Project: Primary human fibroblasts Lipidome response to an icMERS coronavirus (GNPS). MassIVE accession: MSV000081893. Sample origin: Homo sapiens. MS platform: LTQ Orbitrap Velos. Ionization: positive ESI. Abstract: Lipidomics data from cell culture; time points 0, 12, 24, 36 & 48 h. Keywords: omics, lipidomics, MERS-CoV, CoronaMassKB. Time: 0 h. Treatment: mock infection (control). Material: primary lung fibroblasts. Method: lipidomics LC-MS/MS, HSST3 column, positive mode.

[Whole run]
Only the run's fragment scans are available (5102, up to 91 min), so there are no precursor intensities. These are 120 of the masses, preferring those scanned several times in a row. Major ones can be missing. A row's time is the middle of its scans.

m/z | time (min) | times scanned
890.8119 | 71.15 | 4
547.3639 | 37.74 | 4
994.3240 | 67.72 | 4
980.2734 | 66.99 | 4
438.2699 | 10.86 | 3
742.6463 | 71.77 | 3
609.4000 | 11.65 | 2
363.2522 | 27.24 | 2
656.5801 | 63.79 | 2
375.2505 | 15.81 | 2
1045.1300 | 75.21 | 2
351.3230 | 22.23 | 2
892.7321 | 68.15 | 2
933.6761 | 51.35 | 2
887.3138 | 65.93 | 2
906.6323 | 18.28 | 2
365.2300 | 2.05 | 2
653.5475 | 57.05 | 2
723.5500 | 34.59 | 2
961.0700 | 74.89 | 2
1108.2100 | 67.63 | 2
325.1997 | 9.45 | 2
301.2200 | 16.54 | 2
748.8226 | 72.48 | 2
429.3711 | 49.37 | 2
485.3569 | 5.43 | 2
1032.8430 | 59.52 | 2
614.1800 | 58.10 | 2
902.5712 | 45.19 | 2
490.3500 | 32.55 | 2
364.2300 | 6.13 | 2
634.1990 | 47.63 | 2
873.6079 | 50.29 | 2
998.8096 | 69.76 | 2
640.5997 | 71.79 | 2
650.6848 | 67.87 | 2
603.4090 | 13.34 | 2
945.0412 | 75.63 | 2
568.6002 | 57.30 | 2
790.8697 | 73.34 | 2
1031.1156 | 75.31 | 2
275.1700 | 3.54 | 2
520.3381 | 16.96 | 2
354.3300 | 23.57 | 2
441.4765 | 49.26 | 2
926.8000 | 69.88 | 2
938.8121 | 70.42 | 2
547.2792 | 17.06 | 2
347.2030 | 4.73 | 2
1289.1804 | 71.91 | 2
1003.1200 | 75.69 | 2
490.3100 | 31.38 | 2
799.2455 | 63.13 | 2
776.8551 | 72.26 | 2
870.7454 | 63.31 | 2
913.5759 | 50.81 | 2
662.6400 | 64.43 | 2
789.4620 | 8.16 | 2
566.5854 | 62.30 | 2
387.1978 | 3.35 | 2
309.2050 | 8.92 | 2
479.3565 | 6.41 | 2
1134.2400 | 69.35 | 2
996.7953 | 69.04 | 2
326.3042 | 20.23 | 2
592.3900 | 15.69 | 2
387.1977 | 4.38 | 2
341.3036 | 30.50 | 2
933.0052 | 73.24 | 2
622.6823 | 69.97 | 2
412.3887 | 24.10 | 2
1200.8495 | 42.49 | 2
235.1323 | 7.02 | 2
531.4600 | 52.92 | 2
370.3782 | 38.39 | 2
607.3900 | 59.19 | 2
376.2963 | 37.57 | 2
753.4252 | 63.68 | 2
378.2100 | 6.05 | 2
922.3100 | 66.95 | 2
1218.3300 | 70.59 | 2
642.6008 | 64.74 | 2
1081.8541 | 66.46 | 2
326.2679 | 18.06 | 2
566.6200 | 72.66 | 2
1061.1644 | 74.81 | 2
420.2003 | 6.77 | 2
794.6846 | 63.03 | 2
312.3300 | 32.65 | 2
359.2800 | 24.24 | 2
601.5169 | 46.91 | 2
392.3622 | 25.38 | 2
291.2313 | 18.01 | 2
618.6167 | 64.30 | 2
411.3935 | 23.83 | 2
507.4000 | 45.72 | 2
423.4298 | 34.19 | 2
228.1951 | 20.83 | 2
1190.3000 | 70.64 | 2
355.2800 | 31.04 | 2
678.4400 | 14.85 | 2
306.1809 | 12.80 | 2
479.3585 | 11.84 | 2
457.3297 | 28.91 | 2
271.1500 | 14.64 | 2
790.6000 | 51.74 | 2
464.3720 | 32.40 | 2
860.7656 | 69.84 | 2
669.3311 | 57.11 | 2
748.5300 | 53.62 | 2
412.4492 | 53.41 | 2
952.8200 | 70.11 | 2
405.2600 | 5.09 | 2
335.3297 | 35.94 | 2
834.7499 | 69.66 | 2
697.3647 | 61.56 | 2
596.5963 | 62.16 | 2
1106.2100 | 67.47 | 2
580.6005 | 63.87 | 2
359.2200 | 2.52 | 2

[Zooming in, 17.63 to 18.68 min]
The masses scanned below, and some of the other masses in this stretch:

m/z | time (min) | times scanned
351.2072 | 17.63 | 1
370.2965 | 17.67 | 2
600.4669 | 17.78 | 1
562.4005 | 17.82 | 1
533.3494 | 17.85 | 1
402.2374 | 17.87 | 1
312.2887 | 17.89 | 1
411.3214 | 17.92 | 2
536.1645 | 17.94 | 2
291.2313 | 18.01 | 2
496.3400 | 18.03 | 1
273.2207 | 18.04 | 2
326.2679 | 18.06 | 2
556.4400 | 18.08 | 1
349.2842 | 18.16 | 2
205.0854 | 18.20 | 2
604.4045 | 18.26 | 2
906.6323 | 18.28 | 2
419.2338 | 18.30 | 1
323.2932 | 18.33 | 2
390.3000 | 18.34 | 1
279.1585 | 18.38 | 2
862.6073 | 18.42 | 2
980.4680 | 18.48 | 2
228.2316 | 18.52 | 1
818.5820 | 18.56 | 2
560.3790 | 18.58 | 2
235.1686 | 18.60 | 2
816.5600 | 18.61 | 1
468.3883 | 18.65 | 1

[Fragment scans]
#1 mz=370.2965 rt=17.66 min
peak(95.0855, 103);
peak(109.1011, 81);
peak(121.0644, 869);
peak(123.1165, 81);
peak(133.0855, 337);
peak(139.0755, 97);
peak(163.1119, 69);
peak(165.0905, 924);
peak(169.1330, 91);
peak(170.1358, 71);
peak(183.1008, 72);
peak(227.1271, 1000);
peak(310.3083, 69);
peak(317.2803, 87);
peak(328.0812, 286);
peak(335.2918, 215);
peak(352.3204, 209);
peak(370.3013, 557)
By mass alone: 163.1119 C11H15O+, 123.1165 C9H15+, 109.1011 C8H13+, 95.0855 C7H11+.

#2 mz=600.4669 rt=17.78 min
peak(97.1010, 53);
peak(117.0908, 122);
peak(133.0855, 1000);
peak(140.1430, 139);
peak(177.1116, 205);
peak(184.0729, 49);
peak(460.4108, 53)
[M+NH4]+ of C30H62O10; probably Polidocanol, CCCCCCCCCCCCOCCOCCOCCOCCOCCOCCOCCOCCOCCO or a near isomer. Confidence 0.71.
Annotated peaks: 97.1010: C7H13+; 117.0908: C6H13O2+; 133.0855: C6H13O3+; 177.1116: C8H17O4+

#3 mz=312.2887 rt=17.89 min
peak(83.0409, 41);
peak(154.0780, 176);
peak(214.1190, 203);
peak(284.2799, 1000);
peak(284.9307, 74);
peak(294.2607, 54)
Best ion formula, uncertain: C19H38NO2+. Some main peaks are unassigned, so the spectrum may be mixed.

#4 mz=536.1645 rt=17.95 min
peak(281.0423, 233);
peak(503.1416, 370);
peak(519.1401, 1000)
Reads as siloxane background ion. A better scan would help confirm this. Confidence 0.93.

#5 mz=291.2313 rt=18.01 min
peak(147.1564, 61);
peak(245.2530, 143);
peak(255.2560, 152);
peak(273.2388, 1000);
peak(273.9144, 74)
Ion formula C19H31O2+; adduct and structure open. A better scan would help confirm this. Some main peaks are unassigned, so the spectrum may be mixed.

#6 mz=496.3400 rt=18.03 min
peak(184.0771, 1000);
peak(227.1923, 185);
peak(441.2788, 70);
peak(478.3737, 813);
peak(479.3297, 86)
Best ion formula, uncertain: C24H51NO7P+. A better scan would help confirm this.

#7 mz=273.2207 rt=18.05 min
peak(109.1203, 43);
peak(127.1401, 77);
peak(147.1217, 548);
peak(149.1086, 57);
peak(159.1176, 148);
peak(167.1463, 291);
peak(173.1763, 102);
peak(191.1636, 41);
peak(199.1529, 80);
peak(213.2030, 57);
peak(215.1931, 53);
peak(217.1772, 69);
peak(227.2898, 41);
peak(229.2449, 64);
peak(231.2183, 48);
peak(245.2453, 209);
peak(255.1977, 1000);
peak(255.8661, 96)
Ion formula C19H29O+; adduct and structure open. A better scan would help confirm this. Some main peaks are unassigned, so the spectrum may be mixed.

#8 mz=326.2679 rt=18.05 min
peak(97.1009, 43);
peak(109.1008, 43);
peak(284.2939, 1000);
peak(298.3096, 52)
Best ion formula, uncertain: C19H36NO3+. A better scan would help confirm this.

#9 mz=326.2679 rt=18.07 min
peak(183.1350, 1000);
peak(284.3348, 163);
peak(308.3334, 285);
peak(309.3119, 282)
Best ion formula, uncertain: C19H36NO3+. A better scan would help confirm this. Some main peaks are unassigned, so the spectrum may be mixed.

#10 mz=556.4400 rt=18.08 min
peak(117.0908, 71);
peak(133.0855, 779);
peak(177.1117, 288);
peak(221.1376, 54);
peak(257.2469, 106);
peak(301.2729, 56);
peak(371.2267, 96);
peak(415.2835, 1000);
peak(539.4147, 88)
Ion formula C28H62NO9+; adduct and structure open. Confidence 1.00. Likely class: Organooxygen compounds.
Annotated peaks: 117.0908: C6H13O2+; 133.0855: C6H13O3+; 177.1117: C8H17O4+; 221.1376: C10H21O5+; 257.2469: C16H33O2+; 301.2729: C18H37O3+; 371.2267: C16H35O9+; 539.4147: C28H59O9+

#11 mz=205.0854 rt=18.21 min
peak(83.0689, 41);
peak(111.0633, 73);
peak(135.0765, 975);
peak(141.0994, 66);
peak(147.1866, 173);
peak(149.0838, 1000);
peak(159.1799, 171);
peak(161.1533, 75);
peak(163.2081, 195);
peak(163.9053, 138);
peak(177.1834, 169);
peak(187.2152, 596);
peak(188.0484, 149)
Ion formula C12H13O3+; adduct and structure open. A better scan would help confirm this. Some main peaks are unassigned, so the spectrum may be mixed.

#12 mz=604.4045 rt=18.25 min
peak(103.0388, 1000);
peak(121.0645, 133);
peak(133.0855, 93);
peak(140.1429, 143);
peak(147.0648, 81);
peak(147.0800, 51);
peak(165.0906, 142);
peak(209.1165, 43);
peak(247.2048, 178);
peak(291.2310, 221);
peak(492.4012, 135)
Tentatively CCCCCCCCCc1ccc(OCCOCCOCCOCCOCCOCCOCCOCC(=O)O)cc1 or a related isomer (C31H54O10, [M+NH4]+). Confidence 0.52.
Structure candidates for C31H54O10 [M+NH4]+, most likely first: CCCCCCCCCc1ccc(OCCOCCOCCOCCOCCOCCOCCOCC(=O)O)cc1: 0.44; CCC(C)CCC(CC)c1ccc(OCCOCCOCCOCCOCCOCCOCCOCC(=O)O)cc1: 0.06; not listed: 0.50
Annotated peaks: 103.0388: C4H7O3+; 121.0645: C8H9O+; 133.0855: C6H13O3+; 147.0648: C6H11O4+; 147.0800: C10H11O+; 165.0906: C10H13O2+; 209.1165: C12H17O3+; 247.2048: C17H27O+; 291.2310: C19H31O2+

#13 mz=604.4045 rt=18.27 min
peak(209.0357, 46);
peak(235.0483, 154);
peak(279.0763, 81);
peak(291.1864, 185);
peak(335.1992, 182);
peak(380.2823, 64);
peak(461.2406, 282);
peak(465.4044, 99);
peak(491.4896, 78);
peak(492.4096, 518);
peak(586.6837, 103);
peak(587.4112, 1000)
Best ion formula, uncertain: C31H58NO10+. A better scan would help confirm this. Some main peaks are unassigned, so the spectrum may be mixed.

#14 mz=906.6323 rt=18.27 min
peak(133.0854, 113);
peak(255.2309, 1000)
Likely formula C44H88O17 ([M+NH4]+, ion C44H92NO17+). Confidence 0.84.
Structure candidates for C44H88O17 [M+NH4]+, most likely first: CCCCCCCCCCCCCC(=O)OCCOCCOCCOCCOCCOCCOCCOCCOCCOCCOCCOCCOCCOCCOCCO: 0.51; not listed: 0.49
Annotated peaks: 133.0854: C6H13O3+; 255.2309: C16H31O2+

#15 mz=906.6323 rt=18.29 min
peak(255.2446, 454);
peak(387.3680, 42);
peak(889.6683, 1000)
Best ion formula, uncertain: C44H92NO17+. A better scan would help confirm this. Some main peaks are unassigned, so the spectrum may be mixed.

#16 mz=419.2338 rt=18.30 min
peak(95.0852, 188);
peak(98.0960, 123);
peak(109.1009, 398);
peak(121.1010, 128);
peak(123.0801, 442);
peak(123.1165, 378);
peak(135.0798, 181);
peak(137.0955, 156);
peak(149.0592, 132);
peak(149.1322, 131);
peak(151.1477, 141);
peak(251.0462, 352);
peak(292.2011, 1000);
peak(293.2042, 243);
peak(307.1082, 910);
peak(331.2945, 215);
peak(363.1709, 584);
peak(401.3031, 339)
Likely formula C24H35O4P ([M+H]+, ion C24H36O4P+). A better scan would help confirm this. Confidence 0.87.
Structure candidates for C24H35O4P [M+H]+, most likely first: CC(C)(C)c1ccc(OP(=O)(O)Oc2ccccc2C(C)(C)C)c(C(C)(C)C)c1: 0.18; CC(C)(C)c1ccc(OP(=O)(O)Oc2ccc(C(C)(C)C)cc2C(C)(C)C)cc1 (in silico): 0.04; not listed: 0.78
Annotated peaks: 95.0852: C7H11+; 109.1009: C8H13+; 121.1010: C9H13+; 123.0801: C8H11O+; 123.1165: C9H15+; 135.0798: C9H11O+; 137.0955: C9H13O+; 149.1322: C11H17+; 151.1477: C11H19+; 251.0462: C12H12O4P+; 307.1082: C16H20O4P+; 363.1709: C20H28O4P+

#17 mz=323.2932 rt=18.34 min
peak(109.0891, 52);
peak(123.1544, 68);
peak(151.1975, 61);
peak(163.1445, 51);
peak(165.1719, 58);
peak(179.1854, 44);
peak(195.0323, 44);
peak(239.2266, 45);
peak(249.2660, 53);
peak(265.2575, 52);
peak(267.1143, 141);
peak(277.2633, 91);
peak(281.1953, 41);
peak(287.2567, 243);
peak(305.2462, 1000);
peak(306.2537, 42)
Ion formula C21H39O2+; adduct and structure open. A better scan would help confirm this. Some main peaks are unassigned, so the spectrum may be mixed.

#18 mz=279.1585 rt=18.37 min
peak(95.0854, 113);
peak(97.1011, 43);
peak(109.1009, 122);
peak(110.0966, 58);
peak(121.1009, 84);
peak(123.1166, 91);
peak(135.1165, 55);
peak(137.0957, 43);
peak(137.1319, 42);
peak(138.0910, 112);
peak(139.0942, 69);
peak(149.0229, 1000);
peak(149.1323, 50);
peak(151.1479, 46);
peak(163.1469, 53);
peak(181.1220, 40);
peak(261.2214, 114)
Likely formula C16H22O4 ([M+H]+, ion C16H23O4+). Confidence 0.96.
Structure candidates for C16H22O4 [M+H]+, most likely first: Dibutyl phthalate, CCCCOC(=O)c1ccccc1C(=O)OCCCC: 0.20; Diisobutyl phthalate, CC(C)COC(=O)c1ccccc1C(=O)OCC(C)C: 0.11; MEHP, CCCCC(CC)COC(=O)c1ccccc1C(=O)O: 0.06; Octyl hydrogen phthalate, CCCCCCCCOC(=O)c1ccccc1C(=O)O: 0.04; not listed: 0.59
Annotated peaks: 95.0854: C7H11+; 97.1011: C7H13+; 109.1009: C8H13+; 121.1009: C9H13+; 123.1166: C9H15+; 135.1165: C10H15+; 137.0957: C9H13O+; 137.1319: C10H17+; 149.0229: C8H5O3+; 149.1323: C11H17+; 151.1479: C11H19+; 163.1469: C12H19+; 181.1220: C11H17O2+

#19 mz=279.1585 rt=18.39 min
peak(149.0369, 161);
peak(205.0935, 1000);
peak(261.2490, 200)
Ion formula C16H23O4+; adduct and structure open. A better scan would help confirm this. Some main peaks are unassigned, so the spectrum may be mixed.

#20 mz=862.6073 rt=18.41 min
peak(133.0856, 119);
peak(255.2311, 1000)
Tentatively CCCCCCCCCCCCCC(=O)OCCOCCOCCOCCOCCOCCOCCOCCOCCOCCOCCOCCOCCOCCO or a related isomer (C42H84O16, [M+NH4]+). Confidence 0.52. Likely class: Fatty Acyls.
Structure candidates for C42H84O16 [M+NH4]+, most likely first: CCCCCCCCCCCCCC(=O)OCCOCCOCCOCCOCCOCCOCCOCCOCCOCCOCCOCCOCCOCCO: 0.45; not listed: 0.55
Annotated peaks: 133.0856: C6H13O3+; 255.2311: C16H31O2+

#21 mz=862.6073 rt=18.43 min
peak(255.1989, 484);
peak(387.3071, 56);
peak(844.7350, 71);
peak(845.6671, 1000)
Best ion formula, uncertain: C42H88NO16+. A better scan would help confirm this. Some main peaks are unassigned, so the spectrum may be mixed.

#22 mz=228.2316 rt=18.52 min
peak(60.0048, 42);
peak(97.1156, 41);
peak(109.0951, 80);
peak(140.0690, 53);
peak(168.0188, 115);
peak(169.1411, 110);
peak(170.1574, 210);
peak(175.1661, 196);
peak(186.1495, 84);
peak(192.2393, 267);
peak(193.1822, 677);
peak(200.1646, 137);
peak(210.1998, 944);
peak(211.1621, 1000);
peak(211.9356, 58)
Best ion formula, uncertain: C14H30NO+. A better scan would help confirm this. Some main peaks are unassigned, so the spectrum may be mixed.

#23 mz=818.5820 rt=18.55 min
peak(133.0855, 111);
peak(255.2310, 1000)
[M+NH4]+ of C40H80O15; probably CCCCCCCCCCCCCC(=O)OCCOCCOCCOCCOCCOCCOCCOCCOCCOCCOCCOCCOCCO or a near isomer. A better scan would help confirm this. Confidence 0.73.
Annotated peaks: 133.0855: C6H13O3+; 255.2310: C16H31O2+

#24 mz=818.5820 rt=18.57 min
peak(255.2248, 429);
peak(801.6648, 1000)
Ion formula C40H84NO15+; adduct and structure open. A better scan would help confirm this. Some main peaks are unassigned, so the spectrum may be mixed.

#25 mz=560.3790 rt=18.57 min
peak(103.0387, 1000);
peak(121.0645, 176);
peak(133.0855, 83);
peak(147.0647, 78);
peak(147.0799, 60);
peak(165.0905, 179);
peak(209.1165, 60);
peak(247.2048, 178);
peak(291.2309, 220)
Tentatively CCCCCCCCCc1ccc(OCCOCCOCCOCCOCCOCCOCC(=O)O)cc1 or a related isomer (C29H50O9, [M+NH4]+). Confidence 0.50.
Structure candidates for C29H50O9 [M+NH4]+, most likely first: CCCCCCCCCc1ccc(OCCOCCOCCOCCOCCOCCOCC(=O)O)cc1: 0.13; CCC(C)CCC(CC)c1ccc(OCCOCCOCCOCCOCCOCCOCC(=O)O)cc1: 0.06; not listed: 0.81
Annotated peaks: 103.0387: C4H7O3+; 121.0645: C8H9O+; 133.0855: C6H13O3+; 147.0647: C6H11O4+; 147.0799: C10H11O+; 165.0905: C10H13O2+; 209.1165: C12H17O3+; 247.2048: C17H27O+; 291.2309: C19H31O2+

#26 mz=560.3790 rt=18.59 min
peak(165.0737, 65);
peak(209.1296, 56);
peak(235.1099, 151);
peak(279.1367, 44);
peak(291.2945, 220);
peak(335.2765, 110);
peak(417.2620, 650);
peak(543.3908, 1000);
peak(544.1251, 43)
Best ion formula, uncertain: C29H54NO9+. A better scan would help confirm this. Some main peaks are unassigned, so the spectrum may be mixed.

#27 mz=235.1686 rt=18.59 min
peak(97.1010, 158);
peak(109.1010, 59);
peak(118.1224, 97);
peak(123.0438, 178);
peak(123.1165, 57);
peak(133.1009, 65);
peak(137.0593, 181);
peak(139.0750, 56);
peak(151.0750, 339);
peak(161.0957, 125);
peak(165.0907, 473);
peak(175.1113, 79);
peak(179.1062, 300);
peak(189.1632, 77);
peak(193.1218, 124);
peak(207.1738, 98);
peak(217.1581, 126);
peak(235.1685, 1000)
Likely formula C15H22O2 ([M+H]+, ion C15H23O2+). Confidence 0.94.
Annotated peaks: 97.1010: C7H13+; 109.1010: C8H13+; 123.0438: C7H7O2+; 123.1165: C9H15+; 133.1009: C10H13+; 137.0593: C8H9O2+; 139.0750: C8H11O2+; 151.0750: C9H11O2+; 161.0957: C11H13O+; 165.0907: C10H13O2+; 175.1113: C12H15O+; 179.1062: C11H15O2+; 189.1632: C14H21+; 193.1218: C12H17O2+; 207.1738: C14H23O+; 217.1581: C15H21O+; 235.1685: precursor

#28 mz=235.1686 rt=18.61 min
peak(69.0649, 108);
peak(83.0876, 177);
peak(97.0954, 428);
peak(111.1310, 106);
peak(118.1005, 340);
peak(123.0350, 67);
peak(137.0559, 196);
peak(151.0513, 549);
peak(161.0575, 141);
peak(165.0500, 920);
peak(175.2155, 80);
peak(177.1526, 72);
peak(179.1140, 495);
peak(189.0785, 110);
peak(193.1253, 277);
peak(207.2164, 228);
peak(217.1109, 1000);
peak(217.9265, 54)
Ion formula C15H23O2+; adduct and structure open. A better scan would help confirm this. Some main peaks are unassigned, so the spectrum may be mixed.

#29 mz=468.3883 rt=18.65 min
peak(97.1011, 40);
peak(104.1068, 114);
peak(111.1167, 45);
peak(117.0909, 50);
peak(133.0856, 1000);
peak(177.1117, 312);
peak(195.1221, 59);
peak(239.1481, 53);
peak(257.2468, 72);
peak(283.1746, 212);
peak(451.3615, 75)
Tentatively Hexaethylene glycol monododecyl ether, CCCCCCCCCCCCOCCOCCOCCOCCOCCOCCO or a related isomer (C24H50O7, [M+NH4]+). Confidence 0.52.
Structure candidates for C24H50O7 [M+NH4]+, most likely first: Hexaethylene glycol monododecyl ether, CCCCCCCCCCCCOCCOCCOCCOCCOCCOCCO: 0.43; not listed: 0.57
Annotated peaks: 97.1011: C7H13+; 111.1167: C8H15+; 117.0909: C6H13O2+; 195.1221: C8H19O5+; 239.1481: C10H23O6+; 257.2468: C16H33O2+; 283.1746: C12H27O7+; 451.3615: C24H51O7+

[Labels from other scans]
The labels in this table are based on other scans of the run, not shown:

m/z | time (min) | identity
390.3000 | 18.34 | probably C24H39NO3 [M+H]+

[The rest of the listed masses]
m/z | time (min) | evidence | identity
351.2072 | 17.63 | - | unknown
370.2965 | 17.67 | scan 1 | unknown
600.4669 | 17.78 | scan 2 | likely Polidocanol or an isomer, C30H62O10 [M+NH4]+, usually a lab contaminant
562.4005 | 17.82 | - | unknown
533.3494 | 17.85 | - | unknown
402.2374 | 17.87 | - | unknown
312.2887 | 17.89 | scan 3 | tentatively C19H38NO2+ (the spectrum may be mixed)
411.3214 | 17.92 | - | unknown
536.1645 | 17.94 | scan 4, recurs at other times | probably a siloxane background ion (perhaps background, or a peak's tail)
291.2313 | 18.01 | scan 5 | probably C19H31O2+ (the spectrum may be mixed)
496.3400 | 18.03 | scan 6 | tentatively C24H51NO7P+
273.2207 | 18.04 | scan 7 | probably C19H29O+ (the spectrum may be mixed)
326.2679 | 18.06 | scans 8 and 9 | tentatively C19H36NO3+
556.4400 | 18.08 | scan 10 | C28H62NO9+
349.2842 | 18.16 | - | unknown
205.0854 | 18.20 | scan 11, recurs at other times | probably C12H13O3+ (the spectrum may be mixed) (perhaps background, or a peak's tail)
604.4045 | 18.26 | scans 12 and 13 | tentatively CCCCCCCCCc1ccc(OCCOCCOCCOCCOCCOCCOCCOCC(=O)O)cc1 or an isomer, C31H54O10 [M+NH4]+, usually a lab contaminant
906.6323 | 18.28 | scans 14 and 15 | probably C44H88O17 [M+NH4]+
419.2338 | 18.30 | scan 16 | probably C24H35O4P [M+H]+
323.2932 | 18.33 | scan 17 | probably C21H39O2+ (the spectrum may be mixed)
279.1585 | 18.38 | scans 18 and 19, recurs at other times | probably C16H22O4 [M+H]+ (perhaps background, or a peak's tail)
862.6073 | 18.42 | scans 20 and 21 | tentatively CCCCCCCCCCCCCC(=O)OCCOCCOCCOCCOCCOCCOCCOCCOCCOCCOCCOCCOCCOCCO or an isomer, C42H84O16 [M+NH4]+, usually a lab contaminant
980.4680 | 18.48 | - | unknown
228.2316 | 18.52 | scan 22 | tentatively C14H30NO+ (the spectrum may be mixed)
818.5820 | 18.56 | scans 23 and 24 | likely CCCCCCCCCCCCCC(=O)OCCOCCOCCOCCOCCOCCOCCOCCOCCOCCOCCOCCOCCO or an isomer, C40H80O15 [M+NH4]+, usually a lab contaminant
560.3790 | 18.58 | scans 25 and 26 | tentatively CCCCCCCCCc1ccc(OCCOCCOCCOCCOCCOCCOCC(=O)O)cc1 or an isomer, C29H50O9 [M+NH4]+, usually a lab contaminant
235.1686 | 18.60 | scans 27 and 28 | probably C15H22O2 [M+H]+
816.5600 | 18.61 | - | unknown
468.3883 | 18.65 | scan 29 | tentatively Hexaethylene glycol monododecyl ether or an isomer, C24H50O7 [M+NH4]+, usually a lab contaminant